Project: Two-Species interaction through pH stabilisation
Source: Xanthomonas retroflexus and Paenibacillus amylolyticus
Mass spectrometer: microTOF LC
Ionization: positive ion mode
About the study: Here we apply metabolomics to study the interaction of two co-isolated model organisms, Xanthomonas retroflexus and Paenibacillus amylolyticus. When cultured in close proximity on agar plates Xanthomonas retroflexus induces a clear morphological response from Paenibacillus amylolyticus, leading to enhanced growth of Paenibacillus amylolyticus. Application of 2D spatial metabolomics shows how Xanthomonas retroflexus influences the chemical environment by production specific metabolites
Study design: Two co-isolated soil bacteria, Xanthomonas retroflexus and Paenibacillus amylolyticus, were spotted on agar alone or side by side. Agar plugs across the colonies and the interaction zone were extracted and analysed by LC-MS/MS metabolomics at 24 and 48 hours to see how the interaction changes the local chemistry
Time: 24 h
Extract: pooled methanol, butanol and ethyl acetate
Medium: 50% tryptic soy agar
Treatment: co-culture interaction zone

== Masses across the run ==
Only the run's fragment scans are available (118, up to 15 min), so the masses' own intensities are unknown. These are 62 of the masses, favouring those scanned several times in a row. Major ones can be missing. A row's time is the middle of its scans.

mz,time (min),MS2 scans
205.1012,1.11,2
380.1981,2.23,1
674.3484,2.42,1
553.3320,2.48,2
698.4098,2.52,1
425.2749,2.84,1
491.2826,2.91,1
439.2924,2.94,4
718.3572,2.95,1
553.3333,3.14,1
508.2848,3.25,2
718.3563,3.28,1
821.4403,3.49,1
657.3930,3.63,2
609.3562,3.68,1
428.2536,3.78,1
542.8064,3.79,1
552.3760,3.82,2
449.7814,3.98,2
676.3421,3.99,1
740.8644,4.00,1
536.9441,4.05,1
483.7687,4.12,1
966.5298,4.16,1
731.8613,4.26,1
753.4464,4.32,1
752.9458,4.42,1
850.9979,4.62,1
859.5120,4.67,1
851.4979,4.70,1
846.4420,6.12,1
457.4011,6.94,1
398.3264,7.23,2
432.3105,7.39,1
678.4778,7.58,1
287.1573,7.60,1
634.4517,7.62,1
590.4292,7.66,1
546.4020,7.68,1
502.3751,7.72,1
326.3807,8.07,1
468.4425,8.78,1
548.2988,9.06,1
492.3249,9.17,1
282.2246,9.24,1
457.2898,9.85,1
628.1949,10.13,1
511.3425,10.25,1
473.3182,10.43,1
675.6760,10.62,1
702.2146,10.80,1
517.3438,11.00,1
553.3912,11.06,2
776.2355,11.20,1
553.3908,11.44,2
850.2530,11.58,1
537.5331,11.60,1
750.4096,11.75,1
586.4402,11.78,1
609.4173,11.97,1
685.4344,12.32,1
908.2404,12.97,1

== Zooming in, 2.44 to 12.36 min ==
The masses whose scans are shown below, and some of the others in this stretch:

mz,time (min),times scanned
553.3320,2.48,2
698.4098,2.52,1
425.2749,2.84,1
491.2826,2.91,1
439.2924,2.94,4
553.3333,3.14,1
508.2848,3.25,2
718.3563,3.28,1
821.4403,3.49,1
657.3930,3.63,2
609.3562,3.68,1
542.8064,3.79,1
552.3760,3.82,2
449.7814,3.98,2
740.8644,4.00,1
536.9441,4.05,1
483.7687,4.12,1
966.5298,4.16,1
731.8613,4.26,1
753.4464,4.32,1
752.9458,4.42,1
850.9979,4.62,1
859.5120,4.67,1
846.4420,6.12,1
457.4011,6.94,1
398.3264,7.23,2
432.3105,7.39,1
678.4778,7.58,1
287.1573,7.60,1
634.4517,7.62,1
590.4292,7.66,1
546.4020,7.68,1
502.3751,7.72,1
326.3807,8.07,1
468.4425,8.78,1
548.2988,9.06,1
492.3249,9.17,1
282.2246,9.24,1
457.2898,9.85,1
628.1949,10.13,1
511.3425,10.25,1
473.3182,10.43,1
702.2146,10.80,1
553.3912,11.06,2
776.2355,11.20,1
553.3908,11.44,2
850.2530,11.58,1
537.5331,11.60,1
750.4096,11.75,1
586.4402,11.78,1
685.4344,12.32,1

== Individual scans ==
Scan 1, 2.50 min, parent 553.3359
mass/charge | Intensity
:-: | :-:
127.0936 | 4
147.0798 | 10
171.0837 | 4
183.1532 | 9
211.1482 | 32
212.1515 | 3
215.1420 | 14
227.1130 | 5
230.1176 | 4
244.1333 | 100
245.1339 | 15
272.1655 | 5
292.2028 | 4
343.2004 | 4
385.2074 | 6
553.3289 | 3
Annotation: Tentative composition C26H45N6O7+. Confidence 0.54.
Ranked candidates for C26H44N6O7 [M+H]+: CC(C)CC(N)C(=O)N1CCCC1C(=O)NC(C(=O)N1CCCC1C(=O)NC(CCC(N)=O)C(=O)O)C(C)C, p=0.22; none of these, p=0.78
Annotated peaks: 272.1655 = C17H22NO2+; 211.1482 = C16H19+

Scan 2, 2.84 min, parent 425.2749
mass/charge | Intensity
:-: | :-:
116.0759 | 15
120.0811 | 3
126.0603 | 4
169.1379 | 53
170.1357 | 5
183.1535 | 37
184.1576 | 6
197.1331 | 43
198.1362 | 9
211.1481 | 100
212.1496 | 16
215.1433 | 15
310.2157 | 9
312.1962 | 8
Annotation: C21H37N4O5+; most likely C21H36N4O5 as [M+H]+. No structure assigned. A better scan would help confirm this. Confidence 0.84.
Ranked candidates for C21H36N4O5 [M+H]+: CC(C)CC(N)C(=O)N1CCCC1C(=O)NC(C(=O)N1CCCC1C(=O)O)C(C)C (in silico), p=0.12; CCC(C)C(N)C(=O)N1CCCC1C(=O)NC(C(=O)N1CCCC1C(=O)O)C(C)C (in silico), p=0.04; none of these, p=0.84
Annotated peaks: 310.2157 = C16H28N3O3+; 215.1433 = C15H19O+; 211.1481 = C16H19+; 197.1331 = C15H17+

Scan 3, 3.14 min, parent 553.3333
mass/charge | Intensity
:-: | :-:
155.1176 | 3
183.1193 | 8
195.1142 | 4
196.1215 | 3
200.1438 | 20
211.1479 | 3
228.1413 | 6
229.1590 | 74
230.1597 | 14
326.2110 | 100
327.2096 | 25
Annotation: [M+H]+ of C26H44N6O7; a weak lead is CCC(C)C(NC(=O)C(N)CC(N)=O)C(=O)N1CCCC1C(=O)N1CCCC1C(=O)NC(CC(C)C)C(=O)O or something close to it. Confidence 0.51.
Ranked candidates for C26H44N6O7 [M+H]+: CCC(C)C(NC(=O)C(N)CC(N)=O)C(=O)N1CCCC1C(=O)N1CCCC1C(=O)NC(CC(C)C)C(=O)O, p=0.08; CC(C)CC(NC(=O)C1CCCN1C(=O)C1CCCN1C(=O)C(NC(=O)C(N)CCC(N)=O)C(C)C)C(=O)O (in silico), p=0.07; CCC(C)C(NC(=O)C1CCCN1C(=O)C1CCCN1C(=O)C(NC(=O)C(N)CC(N)=O)C(C)CC)C(=O)O (in silico), p=0.04; none of these, p=0.81
Annotated peaks: 229.1590 = C16H21O+; 228.1413 = C15H18NO+; 200.1438 = C14H18N+; 195.1142 = C10H15N2O2+

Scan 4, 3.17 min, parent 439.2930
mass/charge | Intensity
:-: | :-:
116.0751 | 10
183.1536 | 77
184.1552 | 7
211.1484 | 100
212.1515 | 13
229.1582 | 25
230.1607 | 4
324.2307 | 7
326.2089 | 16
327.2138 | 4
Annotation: C22H39N4O5+; most likely C22H38N4O5 as [M+H]+. No structure assigned. A better scan would help confirm this. Confidence 0.85.
Ranked candidates for C22H38N4O5 [M+H]+: CCC(C)C(N)C(=O)N1CCCC1C(=O)NC(CC(C)C)C(=O)N1CCCC1C(=O)O (in silico), p=0.06; CC(C)CC(N)C(=O)N1CCCC1C(=O)NC(CC(C)C)C(=O)N1CCCC1C(=O)O (in silico), p=0.05; CCC(C)C(NC(=O)C1CCCN1C(=O)C(N)CC(C)C)C(=O)N1CCCC1C(=O)O (in silico), p=0.03; none of these, p=0.86
Annotated peaks: 326.2089 = C16H28N3O4+; 324.2307 = C17H30N3O3+; 211.1484 = C16H19+

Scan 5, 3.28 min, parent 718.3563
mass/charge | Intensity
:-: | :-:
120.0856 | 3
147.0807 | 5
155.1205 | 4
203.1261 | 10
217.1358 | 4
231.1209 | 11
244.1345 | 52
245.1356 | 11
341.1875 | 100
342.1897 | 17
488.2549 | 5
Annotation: Tentative composition C34H52N7O8S+. Confidence 0.58.
Annotated peaks: 203.1261 = C6H15N6O2+; 155.1205 = C8H15N2O+; 147.0807 = C10H11O+

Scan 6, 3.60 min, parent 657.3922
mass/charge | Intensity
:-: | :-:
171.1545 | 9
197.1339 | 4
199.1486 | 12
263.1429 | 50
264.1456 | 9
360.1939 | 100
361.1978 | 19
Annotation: Likely CC(C)C(N)C(=O)NC(C(=O)NC(C(=O)N1CCCC1C(=O)N1CCCC1C(=O)NC(Cc1ccccc1)C(=O)O)C(C)C)C(C)C or a close isomer (C34H52N6O7, [M+H]+). Confidence 0.72.
Annotated peaks: 199.1486 = C15H19+

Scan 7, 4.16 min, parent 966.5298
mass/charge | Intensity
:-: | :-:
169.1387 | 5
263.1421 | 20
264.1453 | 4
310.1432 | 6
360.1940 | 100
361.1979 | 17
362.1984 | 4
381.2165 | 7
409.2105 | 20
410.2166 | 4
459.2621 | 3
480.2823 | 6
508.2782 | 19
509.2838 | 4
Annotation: Tentative composition C48H72N9O12+. A better scan would help confirm this. Confidence 0.73.

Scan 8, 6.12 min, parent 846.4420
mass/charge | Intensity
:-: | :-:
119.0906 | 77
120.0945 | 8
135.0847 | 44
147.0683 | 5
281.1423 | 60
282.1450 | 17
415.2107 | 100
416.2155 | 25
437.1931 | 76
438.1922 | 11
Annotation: Tentative composition C48H64NO12+. This ion alone may not settle the call. Confidence 0.70.

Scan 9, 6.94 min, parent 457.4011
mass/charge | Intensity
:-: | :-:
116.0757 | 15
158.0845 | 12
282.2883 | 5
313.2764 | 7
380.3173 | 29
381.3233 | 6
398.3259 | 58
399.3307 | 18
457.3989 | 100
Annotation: The ion is C26H53N2O4+. A better scan would help confirm this. Confidence 0.93.
Annotated peaks: 457.3989 = C26H53N2O4+ precursor; 398.3259 = C23H44NO4+ loss of C3H9N; 380.3173 = C23H42NO3+; 313.2764 = C19H37O3+

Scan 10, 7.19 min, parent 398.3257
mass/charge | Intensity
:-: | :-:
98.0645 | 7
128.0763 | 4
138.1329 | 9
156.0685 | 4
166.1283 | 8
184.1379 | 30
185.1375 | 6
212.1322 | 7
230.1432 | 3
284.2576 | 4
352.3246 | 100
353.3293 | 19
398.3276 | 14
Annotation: Tentative composition C23H44NO4+. Confidence 0.75.
Annotated peaks: 398.3276 = C23H44NO4+ precursor; 352.3246 = C22H42NO2+ loss of CH2O2

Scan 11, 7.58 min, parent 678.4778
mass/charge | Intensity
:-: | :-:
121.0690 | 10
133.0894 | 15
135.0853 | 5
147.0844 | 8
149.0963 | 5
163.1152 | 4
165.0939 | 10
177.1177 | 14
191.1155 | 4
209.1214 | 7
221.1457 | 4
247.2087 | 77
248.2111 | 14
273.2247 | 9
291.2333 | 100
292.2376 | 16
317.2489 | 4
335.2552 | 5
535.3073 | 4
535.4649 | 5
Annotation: Tentative composition C35H68NO11+. A better scan would help confirm this. Confidence 0.72.
Ranked candidates for C35H64O11 [M+NH4]+: CCCCCCCCCc1ccc(OCCOCCOCCOCCOCCOCCOCCOCCOCCOCCO)cc1, p=0.17; CCCCCCC(C)(C)c1ccc(OCCOCCOCCOCCOCCOCCOCCOCCOCCOCCO)cc1, p=0.10; none of these, p=0.73
Annotated peaks: 535.4649 = C30H63O7+; 317.2489 = C21H33O2+; 291.2333 = C19H31O2+; 273.2247 = C19H29O+; 247.2087 = C17H27O+; 165.0939 = C10H13O2+; 149.0963 = C10H13O+

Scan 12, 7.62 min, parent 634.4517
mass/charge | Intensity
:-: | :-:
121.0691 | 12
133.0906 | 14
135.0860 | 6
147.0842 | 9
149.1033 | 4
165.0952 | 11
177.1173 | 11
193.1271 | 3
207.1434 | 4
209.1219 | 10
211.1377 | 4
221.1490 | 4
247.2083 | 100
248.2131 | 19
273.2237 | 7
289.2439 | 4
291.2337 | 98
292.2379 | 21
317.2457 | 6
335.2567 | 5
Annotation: [M+NH4]+ of C33H60O10, probably Nonoxynol-9, CCCCCCCCCc1ccc(OCCOCCOCCOCCOCCOCCOCCOCCOCCO)cc1. Confidence 0.72. Class: Phenol ethers.
Ranked candidates for C33H60O10 [M+NH4]+: Nonoxynol-9, CCCCCCCCCc1ccc(OCCOCCOCCOCCOCCOCCOCCOCCOCCO)cc1, p=0.72; CCC(C)CCC(CC)c1ccc(OCCOCCOCCOCCOCCOCCOCCOCCOCCO)cc1, p=0.07; CCCCCCC(C)(C)c1ccc(OCCOCCOCCOCCOCCOCCOCCOCCOCCO)cc1, p=0.05; CCC(C)CC(C)(CC)c1ccc(OCCOCCOCCOCCOCCOCCOCCOCCOCCO)cc1, p=0.04; none of these, p=0.12
Annotated peaks: 335.2567 = C21H35O3+ from *CCOCCOCCOc1ccc(CCCCCCCCC)cc1; 317.2457 = C21H33O2+; 291.2337 = C19H31O2+ from *CCOCCOc1ccc(CCCCCCCCC)cc1; 273.2237 = C19H29O+; 247.2083 = C17H27O+ from *CCOc1ccc(CCCCCCCCC)cc1

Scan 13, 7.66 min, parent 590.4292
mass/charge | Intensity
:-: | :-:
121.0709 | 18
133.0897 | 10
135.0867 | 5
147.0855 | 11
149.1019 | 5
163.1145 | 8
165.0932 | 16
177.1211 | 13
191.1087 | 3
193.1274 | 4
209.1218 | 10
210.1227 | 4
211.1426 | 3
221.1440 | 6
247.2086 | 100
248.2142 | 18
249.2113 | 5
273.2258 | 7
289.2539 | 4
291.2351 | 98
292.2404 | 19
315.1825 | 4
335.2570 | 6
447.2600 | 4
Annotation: Tentatively CCCCCCCCCc1ccc(OCCOCCOCCOCCOCCOCCOCCOCCO)cc1 (C31H56O9, [M+NH4]+). Confidence 0.63.
Ranked candidates for C31H56O9 [M+NH4]+: CCCCCCCCCc1ccc(OCCOCCOCCOCCOCCOCCOCCOCCO)cc1, p=0.63; CCCCC(CCCC)c1ccc(OCCOCCOCCOCCOCCOCCOCCOCCO)cc1, p=0.03; none of these, p=0.34
Annotated peaks: 447.2600 = C22H39O9+; 291.2351 = C19H31O2+; 273.2258 = C19H29O+; 247.2086 = C17H27O+; 165.0932 = C10H13O2+; 163.1145 = C11H15O+

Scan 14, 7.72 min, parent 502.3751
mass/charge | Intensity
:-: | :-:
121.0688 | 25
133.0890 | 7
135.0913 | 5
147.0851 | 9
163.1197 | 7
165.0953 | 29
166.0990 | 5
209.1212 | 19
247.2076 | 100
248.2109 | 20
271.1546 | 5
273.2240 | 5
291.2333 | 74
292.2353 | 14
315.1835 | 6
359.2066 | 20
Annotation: C27H52NO7+; most likely C27H48O7 as [M+NH4]+. No structure assigned.

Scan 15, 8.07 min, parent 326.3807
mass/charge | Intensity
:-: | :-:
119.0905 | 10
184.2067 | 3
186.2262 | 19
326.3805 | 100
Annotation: Didecyl-dimethylammonium, CCCCCCCCCC[N+](C)(C)CCCCCCCCCC or a close isomer (C22H48N, [M]+).

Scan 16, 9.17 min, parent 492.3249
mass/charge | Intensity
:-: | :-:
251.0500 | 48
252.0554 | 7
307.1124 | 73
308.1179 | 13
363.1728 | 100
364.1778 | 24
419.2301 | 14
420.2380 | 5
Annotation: Tentatively bis(2,4-ditert-butylphenyl) hydrogen phosphate, CC(C)(C)c1ccc(OP(=O)(O)Oc2ccc(C(C)(C)C)cc2C(C)(C)C)c(C(C)(C)C)c1 (C28H43O4P, [M+NH4]+). Confidence 0.64.
Ranked candidates for C28H43O4P [M+NH4]+: bis(2,4-ditert-butylphenyl) hydrogen phosphate, CC(C)(C)c1ccc(OP(=O)(O)Oc2ccc(C(C)(C)C)cc2C(C)(C)C)c(C(C)(C)C)c1, p=0.64; bis(2,6-ditert-butylphenyl) hydrogen phosphate, CC(C)(C)c1cccc(C(C)(C)C)c1OP(=O)(O)Oc1c(C(C)(C)C)cccc1C(C)(C)C, p=0.04; bis(3,5-ditert-butylphenyl) hydrogen phosphate, CC(C)(C)c1cc(OP(=O)(O)Oc2cc(C(C)(C)C)cc(C(C)(C)C)c2)cc(C(C)(C)C)c1, p=0.03; none of these, p=0.29
Annotated peaks: 363.1728 = C20H28O4P+; 307.1124 = C16H20O4P+

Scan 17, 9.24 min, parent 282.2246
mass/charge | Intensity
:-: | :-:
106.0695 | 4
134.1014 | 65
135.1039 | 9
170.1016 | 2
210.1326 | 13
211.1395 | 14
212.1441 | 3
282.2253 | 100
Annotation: Tentative composition C17H32NS+. Confidence 0.58.
Annotated peaks: 282.2253 = C17H32NS+ precursor; 210.1326 = C12H20NS+ loss of C5H12; 134.1014 = C6H16NS+; 106.0695 = C4H12NS+

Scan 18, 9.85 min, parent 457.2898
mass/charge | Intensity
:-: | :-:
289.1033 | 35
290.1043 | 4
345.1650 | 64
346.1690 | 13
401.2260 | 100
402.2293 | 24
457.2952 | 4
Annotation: Tentative composition C28H42O3P+. A better scan would help confirm this. Confidence 0.67.
Ranked candidates for C28H41O3P [M+H]+: CC(C)(C)c1cc(C(C)(C)C)c2op(O)oc3c(C(C)(C)C)cc(C(C)(C)C)cc3c2c1, p=0.17; none of these, p=0.83
Annotated peaks: 401.2260 = C24H34O3P+ loss of C4H8; 345.1650 = C20H26O3P+; 289.1033 = C16H18O3P+

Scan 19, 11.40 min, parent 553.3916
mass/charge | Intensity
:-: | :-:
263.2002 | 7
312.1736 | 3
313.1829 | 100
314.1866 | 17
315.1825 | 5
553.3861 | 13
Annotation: C30H58NaO5S+; most likely C30H58O5S as [M+Na]+. No structure assigned. Confidence 0.71.
Ranked candidates for C30H58O5S [M+Na]+: Didodecyl 3,3'-sulphinylbispropionate, CCCCCCCCCCCCOC(=O)CC[S+]([O-])CCC(=O)OCCCCCCCCCCCC, p=0.37; none of these, p=0.63

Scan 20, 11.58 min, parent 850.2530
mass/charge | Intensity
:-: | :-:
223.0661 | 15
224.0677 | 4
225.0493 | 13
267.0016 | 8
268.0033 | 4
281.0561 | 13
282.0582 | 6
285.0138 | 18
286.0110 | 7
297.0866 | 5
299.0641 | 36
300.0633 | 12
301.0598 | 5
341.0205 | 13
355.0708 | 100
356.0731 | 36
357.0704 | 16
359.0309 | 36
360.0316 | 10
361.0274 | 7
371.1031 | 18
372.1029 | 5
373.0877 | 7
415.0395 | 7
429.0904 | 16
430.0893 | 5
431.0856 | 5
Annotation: Reads as siloxane background ion. Confidence 0.95.

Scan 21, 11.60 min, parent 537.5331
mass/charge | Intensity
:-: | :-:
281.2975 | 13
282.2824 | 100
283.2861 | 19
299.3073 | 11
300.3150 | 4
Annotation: [M+H]+ of C34H68N2O2; a weak lead is N-[2-(hexadecanoylamino)ethyl]hexadecanamide, CCCCCCCCCCCCCCCC(=O)NCCNC(=O)CCCCCCCCCCCCCCC or something close to it. Confidence 0.68. Class: Fatty Acyls.
Annotated peaks: 299.3073 = C18H39N2O+; 282.2824 = C18H36NO+; 281.2975 = C18H37N2+

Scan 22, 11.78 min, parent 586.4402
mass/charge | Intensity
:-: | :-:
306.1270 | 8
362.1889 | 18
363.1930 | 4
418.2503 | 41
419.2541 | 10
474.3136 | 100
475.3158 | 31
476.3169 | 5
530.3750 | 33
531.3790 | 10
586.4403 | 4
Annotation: C36H61NO3P+; most likely C36H60NO3P as [M+H]+. No structure assigned. Confidence 0.83. Class: Benzene and substituted derivatives.
Ranked candidates for C36H60NO3P [M+H]+: CCCCN(CCCC)P(=O)(Oc1ccc(C(C)(C)C)cc1C(C)(C)C)Oc1ccc(C(C)(C)C)cc1C(C)(C)C (in silico), p=0.11; CC(C)(C)c1cc(C(C)(C)C)c(OP(N)(=O)Oc2c(C(C)(C)C)cc(C(C)(C)C)cc2C(C)(C)C)c(C(C)(C)C)c1 (in silico), p=0.03; none of these, p=0.86
Annotated peaks: 586.4403 = C36H61NO3P+ precursor; 530.3750 = C32H53NO3P+ loss of C4H8; 474.3136 = C28H45NO3P+; 418.2503 = C24H37NO3P+; 362.1889 = C20H29NO3P+

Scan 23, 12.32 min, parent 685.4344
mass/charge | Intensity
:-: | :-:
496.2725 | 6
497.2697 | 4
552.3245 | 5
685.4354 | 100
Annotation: Tentative composition C42H63NaO4P+. This ion alone may not settle the call.

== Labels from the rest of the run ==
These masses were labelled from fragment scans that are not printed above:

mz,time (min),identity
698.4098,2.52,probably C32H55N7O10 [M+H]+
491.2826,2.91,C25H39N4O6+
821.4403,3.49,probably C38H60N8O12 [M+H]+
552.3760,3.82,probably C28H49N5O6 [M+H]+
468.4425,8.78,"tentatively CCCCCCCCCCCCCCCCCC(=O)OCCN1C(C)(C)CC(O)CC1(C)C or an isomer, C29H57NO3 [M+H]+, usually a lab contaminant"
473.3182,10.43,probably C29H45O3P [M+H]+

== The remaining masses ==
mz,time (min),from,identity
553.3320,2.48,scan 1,tentatively C26H45N6O7+
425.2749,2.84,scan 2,probably C21H36N4O5 [M+H]+
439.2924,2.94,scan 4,probably C22H38N4O5 [M+H]+
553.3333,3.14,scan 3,"tentatively CCC(C)C(NC(=O)C(N)CC(N)=O)C(=O)N1CCCC1C(=O)N1CCCC1C(=O)NC(CC(C)C)C(=O)O or an isomer, C26H44N6O7 [M+H]+"
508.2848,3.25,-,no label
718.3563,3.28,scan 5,tentatively C34H52N7O8S+
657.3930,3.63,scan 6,"likely CC(C)C(N)C(=O)NC(C(=O)NC(C(=O)N1CCCC1C(=O)N1CCCC1C(=O)NC(Cc1ccccc1)C(=O)O)C(C)C)C(C)C or an isomer, C34H52N6O7 [M+H]+"
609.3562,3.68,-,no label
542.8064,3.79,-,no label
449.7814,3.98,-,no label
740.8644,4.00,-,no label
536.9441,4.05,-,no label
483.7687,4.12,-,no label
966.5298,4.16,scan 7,tentatively C48H72N9O12+
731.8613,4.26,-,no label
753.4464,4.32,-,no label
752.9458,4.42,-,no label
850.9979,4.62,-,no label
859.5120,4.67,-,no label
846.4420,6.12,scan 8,tentatively C48H64NO12+
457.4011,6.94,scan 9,probably C26H53N2O4+
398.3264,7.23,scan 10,tentatively C23H44NO4+
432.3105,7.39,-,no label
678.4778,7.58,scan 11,"tentatively C35H68NO11+, in a PEG-type series, so probably a contaminant"
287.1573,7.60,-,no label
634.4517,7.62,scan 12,"likely Nonoxynol-9, C33H60O10 [M+NH4]+, usually a lab contaminant"
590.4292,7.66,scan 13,"tentatively CCCCCCCCCc1ccc(OCCOCCOCCOCCOCCOCCOCCOCCO)cc1, C31H56O9 [M+NH4]+, usually a lab contaminant"
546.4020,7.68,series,"probably an ethoxylated polymer, in a series with steps of C2H4O"
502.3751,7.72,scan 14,"probably C27H48O7 [M+NH4]+, in a PEG-type series, so probably a contaminant"
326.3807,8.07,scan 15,"likely Didecyl-dimethylammonium or an isomer, C22H48N [M]+, usually a lab contaminant"
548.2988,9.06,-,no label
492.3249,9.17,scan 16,"tentatively bis(2,4-ditert-butylphenyl) hydrogen phosphate, C28H43O4P [M+NH4]+, usually a lab contaminant"
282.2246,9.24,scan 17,tentatively C17H32NS+
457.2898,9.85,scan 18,tentatively C28H42O3P+
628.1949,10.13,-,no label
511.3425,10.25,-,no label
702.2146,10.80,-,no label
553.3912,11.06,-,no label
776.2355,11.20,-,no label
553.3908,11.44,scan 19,probably C30H58O5S [M+Na]+
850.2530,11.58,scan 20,probably a siloxane background ion
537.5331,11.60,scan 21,"tentatively N-[2-(hexadecanoylamino)ethyl]hexadecanamide or an isomer, C34H68N2O2 [M+H]+, usually a lab contaminant"
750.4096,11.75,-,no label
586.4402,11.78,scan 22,probably C36H60NO3P [M+H]+
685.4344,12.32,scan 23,tentatively C42H63NaO4P+